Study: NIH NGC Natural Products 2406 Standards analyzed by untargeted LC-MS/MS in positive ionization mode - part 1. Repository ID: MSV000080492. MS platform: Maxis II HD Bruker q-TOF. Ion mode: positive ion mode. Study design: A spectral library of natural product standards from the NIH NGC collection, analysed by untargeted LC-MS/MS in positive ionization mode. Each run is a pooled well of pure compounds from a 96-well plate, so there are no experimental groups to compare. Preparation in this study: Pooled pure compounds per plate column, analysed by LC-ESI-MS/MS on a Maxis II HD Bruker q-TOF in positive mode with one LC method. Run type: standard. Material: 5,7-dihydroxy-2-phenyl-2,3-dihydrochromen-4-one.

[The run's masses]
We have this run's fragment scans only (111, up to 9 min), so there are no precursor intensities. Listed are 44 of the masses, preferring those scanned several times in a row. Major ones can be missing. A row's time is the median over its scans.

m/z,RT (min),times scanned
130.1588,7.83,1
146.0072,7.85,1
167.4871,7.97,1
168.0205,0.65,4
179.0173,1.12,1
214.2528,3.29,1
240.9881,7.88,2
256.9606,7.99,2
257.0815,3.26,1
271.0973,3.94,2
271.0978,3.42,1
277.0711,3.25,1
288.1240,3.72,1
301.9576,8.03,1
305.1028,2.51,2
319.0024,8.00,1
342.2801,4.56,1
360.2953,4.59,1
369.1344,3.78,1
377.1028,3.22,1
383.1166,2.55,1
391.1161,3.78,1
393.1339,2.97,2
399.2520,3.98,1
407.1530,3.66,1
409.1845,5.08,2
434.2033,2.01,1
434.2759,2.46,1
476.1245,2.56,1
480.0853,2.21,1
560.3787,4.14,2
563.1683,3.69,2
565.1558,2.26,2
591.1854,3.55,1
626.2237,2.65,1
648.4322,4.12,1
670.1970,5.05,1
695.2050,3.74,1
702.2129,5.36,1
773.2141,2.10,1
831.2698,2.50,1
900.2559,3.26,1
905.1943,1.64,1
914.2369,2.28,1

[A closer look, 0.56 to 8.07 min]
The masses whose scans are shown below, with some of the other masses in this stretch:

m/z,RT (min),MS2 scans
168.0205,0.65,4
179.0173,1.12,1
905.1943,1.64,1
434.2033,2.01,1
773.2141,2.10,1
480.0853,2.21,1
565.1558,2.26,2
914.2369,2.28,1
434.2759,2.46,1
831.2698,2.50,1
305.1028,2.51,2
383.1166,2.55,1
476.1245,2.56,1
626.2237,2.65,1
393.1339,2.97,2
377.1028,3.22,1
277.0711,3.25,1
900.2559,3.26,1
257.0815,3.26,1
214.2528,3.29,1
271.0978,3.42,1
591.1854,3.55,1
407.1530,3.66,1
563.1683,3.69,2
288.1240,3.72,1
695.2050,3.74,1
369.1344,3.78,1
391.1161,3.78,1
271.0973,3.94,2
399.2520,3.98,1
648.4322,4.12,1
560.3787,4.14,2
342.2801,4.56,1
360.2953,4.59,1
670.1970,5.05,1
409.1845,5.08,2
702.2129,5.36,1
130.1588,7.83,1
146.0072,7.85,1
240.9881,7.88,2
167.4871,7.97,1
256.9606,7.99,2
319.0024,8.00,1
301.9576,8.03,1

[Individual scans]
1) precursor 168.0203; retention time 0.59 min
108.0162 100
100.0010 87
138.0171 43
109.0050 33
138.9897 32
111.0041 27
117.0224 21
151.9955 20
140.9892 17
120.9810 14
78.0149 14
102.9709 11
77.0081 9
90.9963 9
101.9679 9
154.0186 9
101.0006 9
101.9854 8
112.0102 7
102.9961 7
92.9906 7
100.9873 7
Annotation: Probably not a sample metabolite as such: magnesium adduct ion, MgC5H8N2OS+.

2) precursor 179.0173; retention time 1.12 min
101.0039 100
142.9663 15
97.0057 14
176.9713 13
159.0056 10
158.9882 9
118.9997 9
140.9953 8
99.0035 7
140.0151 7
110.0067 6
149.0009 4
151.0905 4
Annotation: Best ion formula, uncertain: C4H12NaO2S2+. A better scan would help confirm this.
Peaks: 101.0039 = C2H6NaOS+ | 118.9997 = C4H7S2+

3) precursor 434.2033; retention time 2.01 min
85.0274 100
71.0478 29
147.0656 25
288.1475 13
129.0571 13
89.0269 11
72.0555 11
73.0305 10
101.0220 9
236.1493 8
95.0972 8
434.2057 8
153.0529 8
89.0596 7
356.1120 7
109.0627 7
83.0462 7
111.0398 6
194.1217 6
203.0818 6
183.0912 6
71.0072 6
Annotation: Ion C19H32NO10+, likely [M+NH4]+ of C19H28O10; structure open.
Chance of each structure for C19H28O10 [M+NH4]+: 34% Cc1ccc(OC2OC(COC3OC(C)C(O)C(O)C3O)C(O)C(O)C2O)cc1 | 19% hydrangeifolin I, CC1OC(OCC2OC(OCc3ccccc3)C(O)C(O)C2O)C(O)C(O)C1O | 5% COc1ccc(OC2OC(C)C(O)C(O)C2OC2OC(C)C(O)C(O)C2O)cc1 | 4% CC1OC(OC2C(OCc3ccccc3)OC(CO)C(O)C2O)C(O)C(O)C1O | 38% not listed
Peaks: 71.0478 = C4H7O+ | 85.0274 = C4H5O2+ | 89.0596 = C4H9O2+ | 101.0220 = C4H5O3+ | 147.0656 = C6H11O4+ | 153.0529 = C8H9O3+ | 236.1493 = C10H22NO5+ | 288.1475 = C13H22NO6+ | 434.2057 = C19H32NO10+ precursor

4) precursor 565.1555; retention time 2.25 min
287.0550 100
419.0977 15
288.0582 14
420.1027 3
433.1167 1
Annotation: Ion C26H29O14+, likely [M+H]+ of C26H28O14; structure open. Likely class: Flavonoids.
Chance of each structure for C26H28O14 [M+H]+: 12% CC1OC(Oc2c(-c3ccc(O)cc3)oc3cc(OC4OC(CO)C(O)C4O)cc(O)c3c2=O)C(O)C(O)C1O | 3% Kaempferol 3-arabinofuranoside-7-rhamnoside, CC1OC(Oc2cc(O)c3c(=O)c(OC4OC(CO)C(O)C4O)c(-c4ccc(O)cc4)oc3c2)C(O)C(O)C1O | 85% not listed
Peaks: 287.0550 = C15H11O6+ | 419.0977 = C20H19O10+

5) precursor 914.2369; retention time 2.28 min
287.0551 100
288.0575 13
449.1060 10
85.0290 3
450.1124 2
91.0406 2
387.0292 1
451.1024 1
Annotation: Best ion formula, uncertain: C42H44NO22+. This ion alone may not settle the call.
Peaks: 287.0551 = C15H11O6+

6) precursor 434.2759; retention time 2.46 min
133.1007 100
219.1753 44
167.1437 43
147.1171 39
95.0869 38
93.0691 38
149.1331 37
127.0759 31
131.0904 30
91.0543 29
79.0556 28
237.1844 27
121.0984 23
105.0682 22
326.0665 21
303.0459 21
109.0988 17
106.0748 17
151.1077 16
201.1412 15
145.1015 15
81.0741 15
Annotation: Best ion formula, uncertain: C21H40NO8+.
Peaks: 79.0556 = C6H7+ | 91.0543 = C7H7+ | 93.0691 = C7H9+ | 95.0869 = C7H11+ | 105.0682 = C8H9+ | 127.0759 = C7H11O2+ | 133.1007 = C10H13+ | 145.1015 = C11H13+ | 147.1171 = C11H15+ | 149.1331 = C11H17+ | 167.1437 = C11H19O+ | 219.1753 = C15H23O+ | 237.1844 = C15H25O2+

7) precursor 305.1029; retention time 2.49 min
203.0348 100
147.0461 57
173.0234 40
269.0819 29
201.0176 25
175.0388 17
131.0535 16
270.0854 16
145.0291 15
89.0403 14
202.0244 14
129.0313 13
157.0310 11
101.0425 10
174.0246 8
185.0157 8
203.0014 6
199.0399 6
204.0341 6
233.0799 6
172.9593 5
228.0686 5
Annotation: Likely Heraclenol, CC(C)(O)C(O)COc1c2occc2cc2ccc(=O)oc12 or a close isomer (C16H16O6, [M+H]+).
Peaks: 89.0403 = C7H5+ | 145.0291 = C9H5O2+ | 175.0388 = C10H7O3+ | 199.0399 = C12H7O3+ | 203.0348 = C11H7O4+ | 233.0799 = C13H13O4+ | 269.0819 = C16H13O4+

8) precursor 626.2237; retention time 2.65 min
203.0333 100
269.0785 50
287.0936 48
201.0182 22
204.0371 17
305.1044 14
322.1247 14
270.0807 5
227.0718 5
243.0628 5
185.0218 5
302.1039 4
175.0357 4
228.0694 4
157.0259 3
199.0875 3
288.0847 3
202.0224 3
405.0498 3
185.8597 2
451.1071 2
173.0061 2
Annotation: [2M+NH4]+ of C16H16O6; a weak lead is Oxypeucedanin, CC(C)(O)C(O)COc1c2ccoc2cc2oc(=O)ccc12 or something close to it. This ion alone may not settle the call.
Peaks: 203.0333 = C11H7O4+ | 227.0718 = C14H11O3+ | 243.0628 = C14H11O4+ | 269.0785 = C16H13O4+ | 287.0936 = C16H15O5+ | 302.1039 = C16H16NO5+ | 322.1247 = C23H16NO+

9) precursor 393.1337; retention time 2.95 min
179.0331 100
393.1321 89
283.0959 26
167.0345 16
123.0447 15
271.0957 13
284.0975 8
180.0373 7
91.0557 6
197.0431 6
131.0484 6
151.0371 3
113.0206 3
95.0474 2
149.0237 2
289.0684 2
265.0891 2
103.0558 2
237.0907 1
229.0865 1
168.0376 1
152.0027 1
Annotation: [M+H]+ of C23H20O6; a weak lead is COc1cc(O)c(C(=O)C=Cc2ccccc2)c(O)c1Cc1cccc(O)c1O or something close to it. Likely class: Diarylheptanoids.
Peaks: 91.0557 = C7H7+ | 123.0447 = C7H7O2+ | 131.0484 = C9H7O+ | 167.0345 = C8H7O4+ | 179.0331 = C9H7O4+ | 197.0431 = C9H9O5+ | 271.0957 = C16H15O4+ | 283.0959 = C17H15O4+ | 393.1321 = C23H21O6+ precursor

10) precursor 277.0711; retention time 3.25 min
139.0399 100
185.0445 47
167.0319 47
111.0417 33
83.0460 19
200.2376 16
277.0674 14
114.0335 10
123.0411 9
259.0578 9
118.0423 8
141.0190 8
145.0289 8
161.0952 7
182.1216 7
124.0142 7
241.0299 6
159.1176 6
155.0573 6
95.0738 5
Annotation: Best ion formula, uncertain: C14H13O6+.
Peaks: 139.0399 = C7H7O3+ | 141.0190 = C6H5O4+ | 145.0289 = C9H5O2+ | 161.0952 = C11H13O+ | 185.0445 = C8H9O5+ | 259.0578 = C14H11O5+

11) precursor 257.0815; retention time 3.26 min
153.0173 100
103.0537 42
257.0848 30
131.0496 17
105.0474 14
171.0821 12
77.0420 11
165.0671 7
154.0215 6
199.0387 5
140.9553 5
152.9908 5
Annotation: Tentatively Pinocembrin, O=C1CC(c2ccccc2)Oc2cc(O)cc(O)c21 (C15H12O4, [M+H]+).
Chance of each structure for C15H12O4 [M+H]+: 54% Pinocembrin, O=C1CC(c2ccccc2)Oc2cc(O)cc(O)c21 | 14% Pinocembrin chalcone, O=C(C=Cc1ccccc1)c1c(O)cc(O)cc1O | 32% not listed
Peaks: 103.0537 = C8H7+ | 131.0496 = C9H7O+ | 153.0173 = C7H5O4+ | 171.0821 = C12H11O+ | 199.0387 = C12H7O3+

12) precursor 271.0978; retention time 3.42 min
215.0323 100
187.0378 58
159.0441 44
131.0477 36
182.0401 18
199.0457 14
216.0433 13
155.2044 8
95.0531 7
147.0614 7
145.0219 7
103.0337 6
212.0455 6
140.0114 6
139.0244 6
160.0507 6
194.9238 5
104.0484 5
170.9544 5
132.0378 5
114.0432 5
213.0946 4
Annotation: Best ion formula, uncertain: C16H15O4+.
Chance of each structure for C16H14O4 [M+H]+: 13% Alloisoimperatorin, CC(C)=CCc1c2occc2c(O)c2ccc(=O)oc12 | 4% 2-hydroxy-3-(3-methylbut-2-enyl)furo[3,2-g]chromen-7-one, CC(C)=CCc1c(O)oc2cc3oc(=O)ccc3cc12 | 83% not listed
Peaks: 131.0477 = C9H7O+ | 159.0441 = C10H7O2+ | 187.0378 = C11H7O3+ | 215.0323 = C12H7O4+

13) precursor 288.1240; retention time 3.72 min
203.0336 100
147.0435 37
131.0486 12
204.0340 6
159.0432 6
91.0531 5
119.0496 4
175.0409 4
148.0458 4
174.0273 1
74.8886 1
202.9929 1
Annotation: Tentatively Imperatorin, CC(C)=CCOc1c2occc2cc2ccc(=O)oc12 (C16H14O4, [M+NH4]+). Likely class: Coumarins and derivatives.
Chance of each structure for C16H14O4 [M+NH4]+: 63% Imperatorin, CC(C)=CCOc1c2occc2cc2ccc(=O)oc12 | 11% 9-(2-methylbut-3-en-2-yloxy)furo[3,2-g]chromen-7-one, C=CC(C)(C)Oc1c2occc2cc2ccc(=O)oc12 | 7% isoimperatorin, CC(C)=CCOc1c2ccoc2cc2oc(=O)ccc12 | 6% Lanatin, CC(C)=CCOc1cc2occc2c2oc(=O)ccc12 | 13% not listed
Peaks: 91.0531 = C7H7+ | 131.0486 = C9H7O+ | 147.0435 = C9H7O2+ | 159.0432 = C10H7O2+ | 203.0336 = C11H7O4+

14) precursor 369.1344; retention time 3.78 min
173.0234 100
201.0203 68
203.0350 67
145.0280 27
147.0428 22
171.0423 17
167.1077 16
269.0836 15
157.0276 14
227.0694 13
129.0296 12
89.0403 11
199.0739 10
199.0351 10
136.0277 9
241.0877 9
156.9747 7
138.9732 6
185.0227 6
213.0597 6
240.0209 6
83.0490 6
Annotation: [M+H-H2O]+ of C21H22O7; a weak lead is CC=C(C)C(=O)OC(COc1c2occc2cc2ccc(=O)oc12)C(C)(C)O or something close to it. Likely class: Coumarins and derivatives.
Peaks: 83.0490 = C5H7O+ | 89.0403 = C7H5+ | 145.0280 = C9H5O2+ | 147.0428 = C9H7O2+ | 167.1077 = C10H15O2+ | 171.0423 = C11H7O2+ | 199.0739 = C13H11O2+ | 203.0350 = C11H7O4+ | 227.0694 = C14H11O3+ | 241.0877 = C15H13O3+ | 269.0836 = C16H13O4+

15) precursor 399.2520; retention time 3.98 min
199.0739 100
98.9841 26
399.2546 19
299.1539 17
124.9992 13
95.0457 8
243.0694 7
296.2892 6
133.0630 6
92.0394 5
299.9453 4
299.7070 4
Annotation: Tentatively Tri(butoxyethyl)phosphate, CCCCOCCOP(=O)(OCCOCCCC)OCCOCCCC (C18H39O7P, [M+H]+). Likely class: Organic phosphoric acids and derivatives.
Chance of each structure for C18H39O7P [M+H]+: 62% Tri(butoxyethyl)phosphate, CCCCOCCOP(=O)(OCCOCCCC)OCCOCCCC | 38% not listed
Peaks: 98.9841 = H4O4P+ | 124.9992 = C2H6O4P+ | 133.0630 = C9H9O+ | 399.2546 = C18H40O7P+ precursor

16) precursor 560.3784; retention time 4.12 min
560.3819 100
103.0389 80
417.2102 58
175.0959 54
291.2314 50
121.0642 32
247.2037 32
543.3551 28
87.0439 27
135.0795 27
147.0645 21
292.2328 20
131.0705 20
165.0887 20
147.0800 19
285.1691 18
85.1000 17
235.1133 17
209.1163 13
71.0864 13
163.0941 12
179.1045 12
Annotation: [M+NH4]+ of C29H50O9; a weak lead is CCCCCCCCCc1ccc(OCCOCCOCCOCCOCCOCCOCC(=O)O)cc1 or something close to it.
Chance of each structure for C29H50O9 [M+NH4]+: 36% CCCCCCCCCc1ccc(OCCOCCOCCOCCOCCOCCOCC(=O)O)cc1 | 8% CCC(C)CCC(CC)c1ccc(OCCOCCOCCOCCOCCOCCOCC(=O)O)cc1 | 56% not listed
Peaks: 71.0864 = C5H11+ | 85.1000 = C6H13+ | 87.0439 = C4H7O2+ | 103.0389 = C4H7O3+ | 121.0642 = C8H9O+ | 131.0705 = C6H11O3+ | 135.0795 = C9H11O+ | 147.0645 = C6H11O4+ | 147.0800 = C10H11O+ | 175.0959 = C8H15O4+ | 209.1163 = C12H17O3+ | 235.1133 = C17H15O+ | 247.2037 = C17H27O+ | 285.1691 = C15H25O5+ | 291.2314 = C19H31O2+ | 417.2102 = C20H33O9+ | 543.3551 = C29H51O9+ | 560.3819 = C29H54NO9+ precursor

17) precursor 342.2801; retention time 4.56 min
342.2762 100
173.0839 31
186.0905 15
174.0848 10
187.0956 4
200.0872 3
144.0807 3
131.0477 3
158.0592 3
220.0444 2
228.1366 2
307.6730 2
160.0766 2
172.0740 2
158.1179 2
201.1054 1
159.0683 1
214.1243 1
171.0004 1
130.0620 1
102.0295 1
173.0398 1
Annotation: Likely Dihydroevocarpine, CCCCCCCCCCCCCc1cc(=O)c2ccccc2n1C or a close isomer (C23H35NO, [M+H]+).
Chance of each structure for C23H35NO [M+H]+: 37% Dihydroevocarpine, CCCCCCCCCCCCCc1cc(=O)c2ccccc2n1C | 63% not listed
Peaks: 131.0477 = C9H7O+ | 144.0807 = C10H10N+ | 158.0592 = C10H8NO+ | 160.0766 = C10H10NO+ | 172.0740 = C11H10NO+ | 186.0905 = C12H12NO+ | 214.1243 = C14H16NO+ | 228.1366 = C15H18NO+ | 342.2762 = C23H36NO+ precursor

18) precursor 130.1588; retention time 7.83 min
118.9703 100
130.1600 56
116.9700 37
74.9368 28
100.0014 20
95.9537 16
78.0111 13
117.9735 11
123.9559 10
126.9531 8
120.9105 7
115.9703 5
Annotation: Best ion formula, uncertain: C8H20N+. Much of the strong signal is not assigned to this ion.

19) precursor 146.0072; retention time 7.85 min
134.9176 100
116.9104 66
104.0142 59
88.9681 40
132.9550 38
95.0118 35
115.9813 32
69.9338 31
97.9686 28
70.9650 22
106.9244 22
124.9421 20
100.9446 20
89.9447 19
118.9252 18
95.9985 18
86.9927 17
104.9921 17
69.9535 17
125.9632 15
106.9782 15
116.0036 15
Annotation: Reads as inorganic or metal-containing ion. A better scan would help confirm this.

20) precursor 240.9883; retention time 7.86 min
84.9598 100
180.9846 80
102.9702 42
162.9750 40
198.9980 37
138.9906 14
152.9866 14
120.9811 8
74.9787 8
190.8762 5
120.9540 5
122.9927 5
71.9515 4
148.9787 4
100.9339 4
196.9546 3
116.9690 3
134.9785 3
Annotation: Reads as inorganic or metal-containing ion.

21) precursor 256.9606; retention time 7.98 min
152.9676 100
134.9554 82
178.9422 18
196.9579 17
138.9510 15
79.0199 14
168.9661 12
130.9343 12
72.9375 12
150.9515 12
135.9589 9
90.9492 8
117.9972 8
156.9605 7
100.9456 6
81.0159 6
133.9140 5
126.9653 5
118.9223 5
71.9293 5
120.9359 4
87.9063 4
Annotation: Reads as inorganic or metal-containing ion.

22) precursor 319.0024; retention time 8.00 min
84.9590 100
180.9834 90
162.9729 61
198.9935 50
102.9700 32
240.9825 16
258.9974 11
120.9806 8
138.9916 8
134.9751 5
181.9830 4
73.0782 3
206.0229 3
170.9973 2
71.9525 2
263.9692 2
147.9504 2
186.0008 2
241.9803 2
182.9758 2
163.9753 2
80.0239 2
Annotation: Reads as inorganic or metal-containing ion.

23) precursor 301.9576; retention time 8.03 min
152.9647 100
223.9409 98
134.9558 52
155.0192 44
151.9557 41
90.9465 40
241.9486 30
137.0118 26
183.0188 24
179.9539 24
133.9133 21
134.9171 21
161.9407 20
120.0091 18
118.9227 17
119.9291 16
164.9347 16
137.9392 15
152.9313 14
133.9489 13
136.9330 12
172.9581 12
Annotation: Reads as inorganic or metal-containing ion.

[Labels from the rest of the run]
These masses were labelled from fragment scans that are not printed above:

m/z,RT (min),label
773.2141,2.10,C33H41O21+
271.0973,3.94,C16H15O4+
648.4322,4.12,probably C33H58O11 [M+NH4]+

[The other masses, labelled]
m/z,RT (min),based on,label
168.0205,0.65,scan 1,probably a magnesium adduct ion
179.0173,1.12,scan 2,tentatively C4H12NaO2S2+
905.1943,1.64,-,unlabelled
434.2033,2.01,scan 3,probably C19H28O10 [M+NH4]+
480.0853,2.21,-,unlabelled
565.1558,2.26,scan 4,probably C26H28O14 [M+H]+
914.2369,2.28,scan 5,tentatively C42H44NO22+
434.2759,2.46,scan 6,tentatively C21H40NO8+
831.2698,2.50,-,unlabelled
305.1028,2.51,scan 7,"likely Heraclenol or an isomer, C16H16O6 [M+H]+"
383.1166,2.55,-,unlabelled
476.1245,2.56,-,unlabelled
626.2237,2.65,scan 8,"tentatively Oxypeucedanin or an isomer, C16H16O6 [2M+NH4]+"
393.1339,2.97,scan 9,"tentatively COc1cc(O)c(C(=O)C=Cc2ccccc2)c(O)c1Cc1cccc(O)c1O or an isomer, C23H20O6 [M+H]+"
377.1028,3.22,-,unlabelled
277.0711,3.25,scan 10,tentatively C14H13O6+
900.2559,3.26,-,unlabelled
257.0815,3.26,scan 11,"tentatively Pinocembrin, C15H12O4 [M+H]+"
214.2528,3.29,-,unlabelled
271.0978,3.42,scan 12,tentatively C16H15O4+
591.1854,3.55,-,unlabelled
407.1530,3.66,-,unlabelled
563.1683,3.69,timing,probably [2M+Na]+ of the molecule that gives 288.1240 (tentatively Imperatorin)
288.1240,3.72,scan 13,"tentatively Imperatorin, C16H14O4 [M+NH4]+"
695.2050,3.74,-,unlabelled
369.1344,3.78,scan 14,"tentatively CC=C(C)C(=O)OC(COc1c2occc2cc2ccc(=O)oc12)C(C)(C)O or an isomer, C21H22O7 [M+H-H2O]+"
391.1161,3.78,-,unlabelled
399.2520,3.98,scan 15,"tentatively Tri(butoxyethyl)phosphate, C18H39O7P [M+H]+, usually a lab contaminant"
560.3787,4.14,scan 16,"tentatively CCCCCCCCCc1ccc(OCCOCCOCCOCCOCCOCCOCC(=O)O)cc1 or an isomer, C29H50O9 [M+NH4]+, usually a lab contaminant"
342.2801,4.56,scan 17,"likely Dihydroevocarpine or an isomer, C23H35NO [M+H]+"
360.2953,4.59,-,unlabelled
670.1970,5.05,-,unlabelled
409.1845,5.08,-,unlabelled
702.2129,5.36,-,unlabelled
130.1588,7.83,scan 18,tentatively C8H20N+ (the spectrum may be mixed)
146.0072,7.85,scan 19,probably an inorganic or metal-containing ion
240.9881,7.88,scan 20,probably an inorganic or metal-containing ion
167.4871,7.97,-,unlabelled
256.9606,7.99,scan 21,probably an inorganic or metal-containing ion
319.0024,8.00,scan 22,probably an inorganic or metal-containing ion
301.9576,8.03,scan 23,probably an inorganic or metal-containing ion

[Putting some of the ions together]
- At 3.72 min, 2 masses probably come from one molecule, tentatively Imperatorin (C16H14O4): 288.1240 [M+NH4]+ and 563.1683 [2M+Na]+.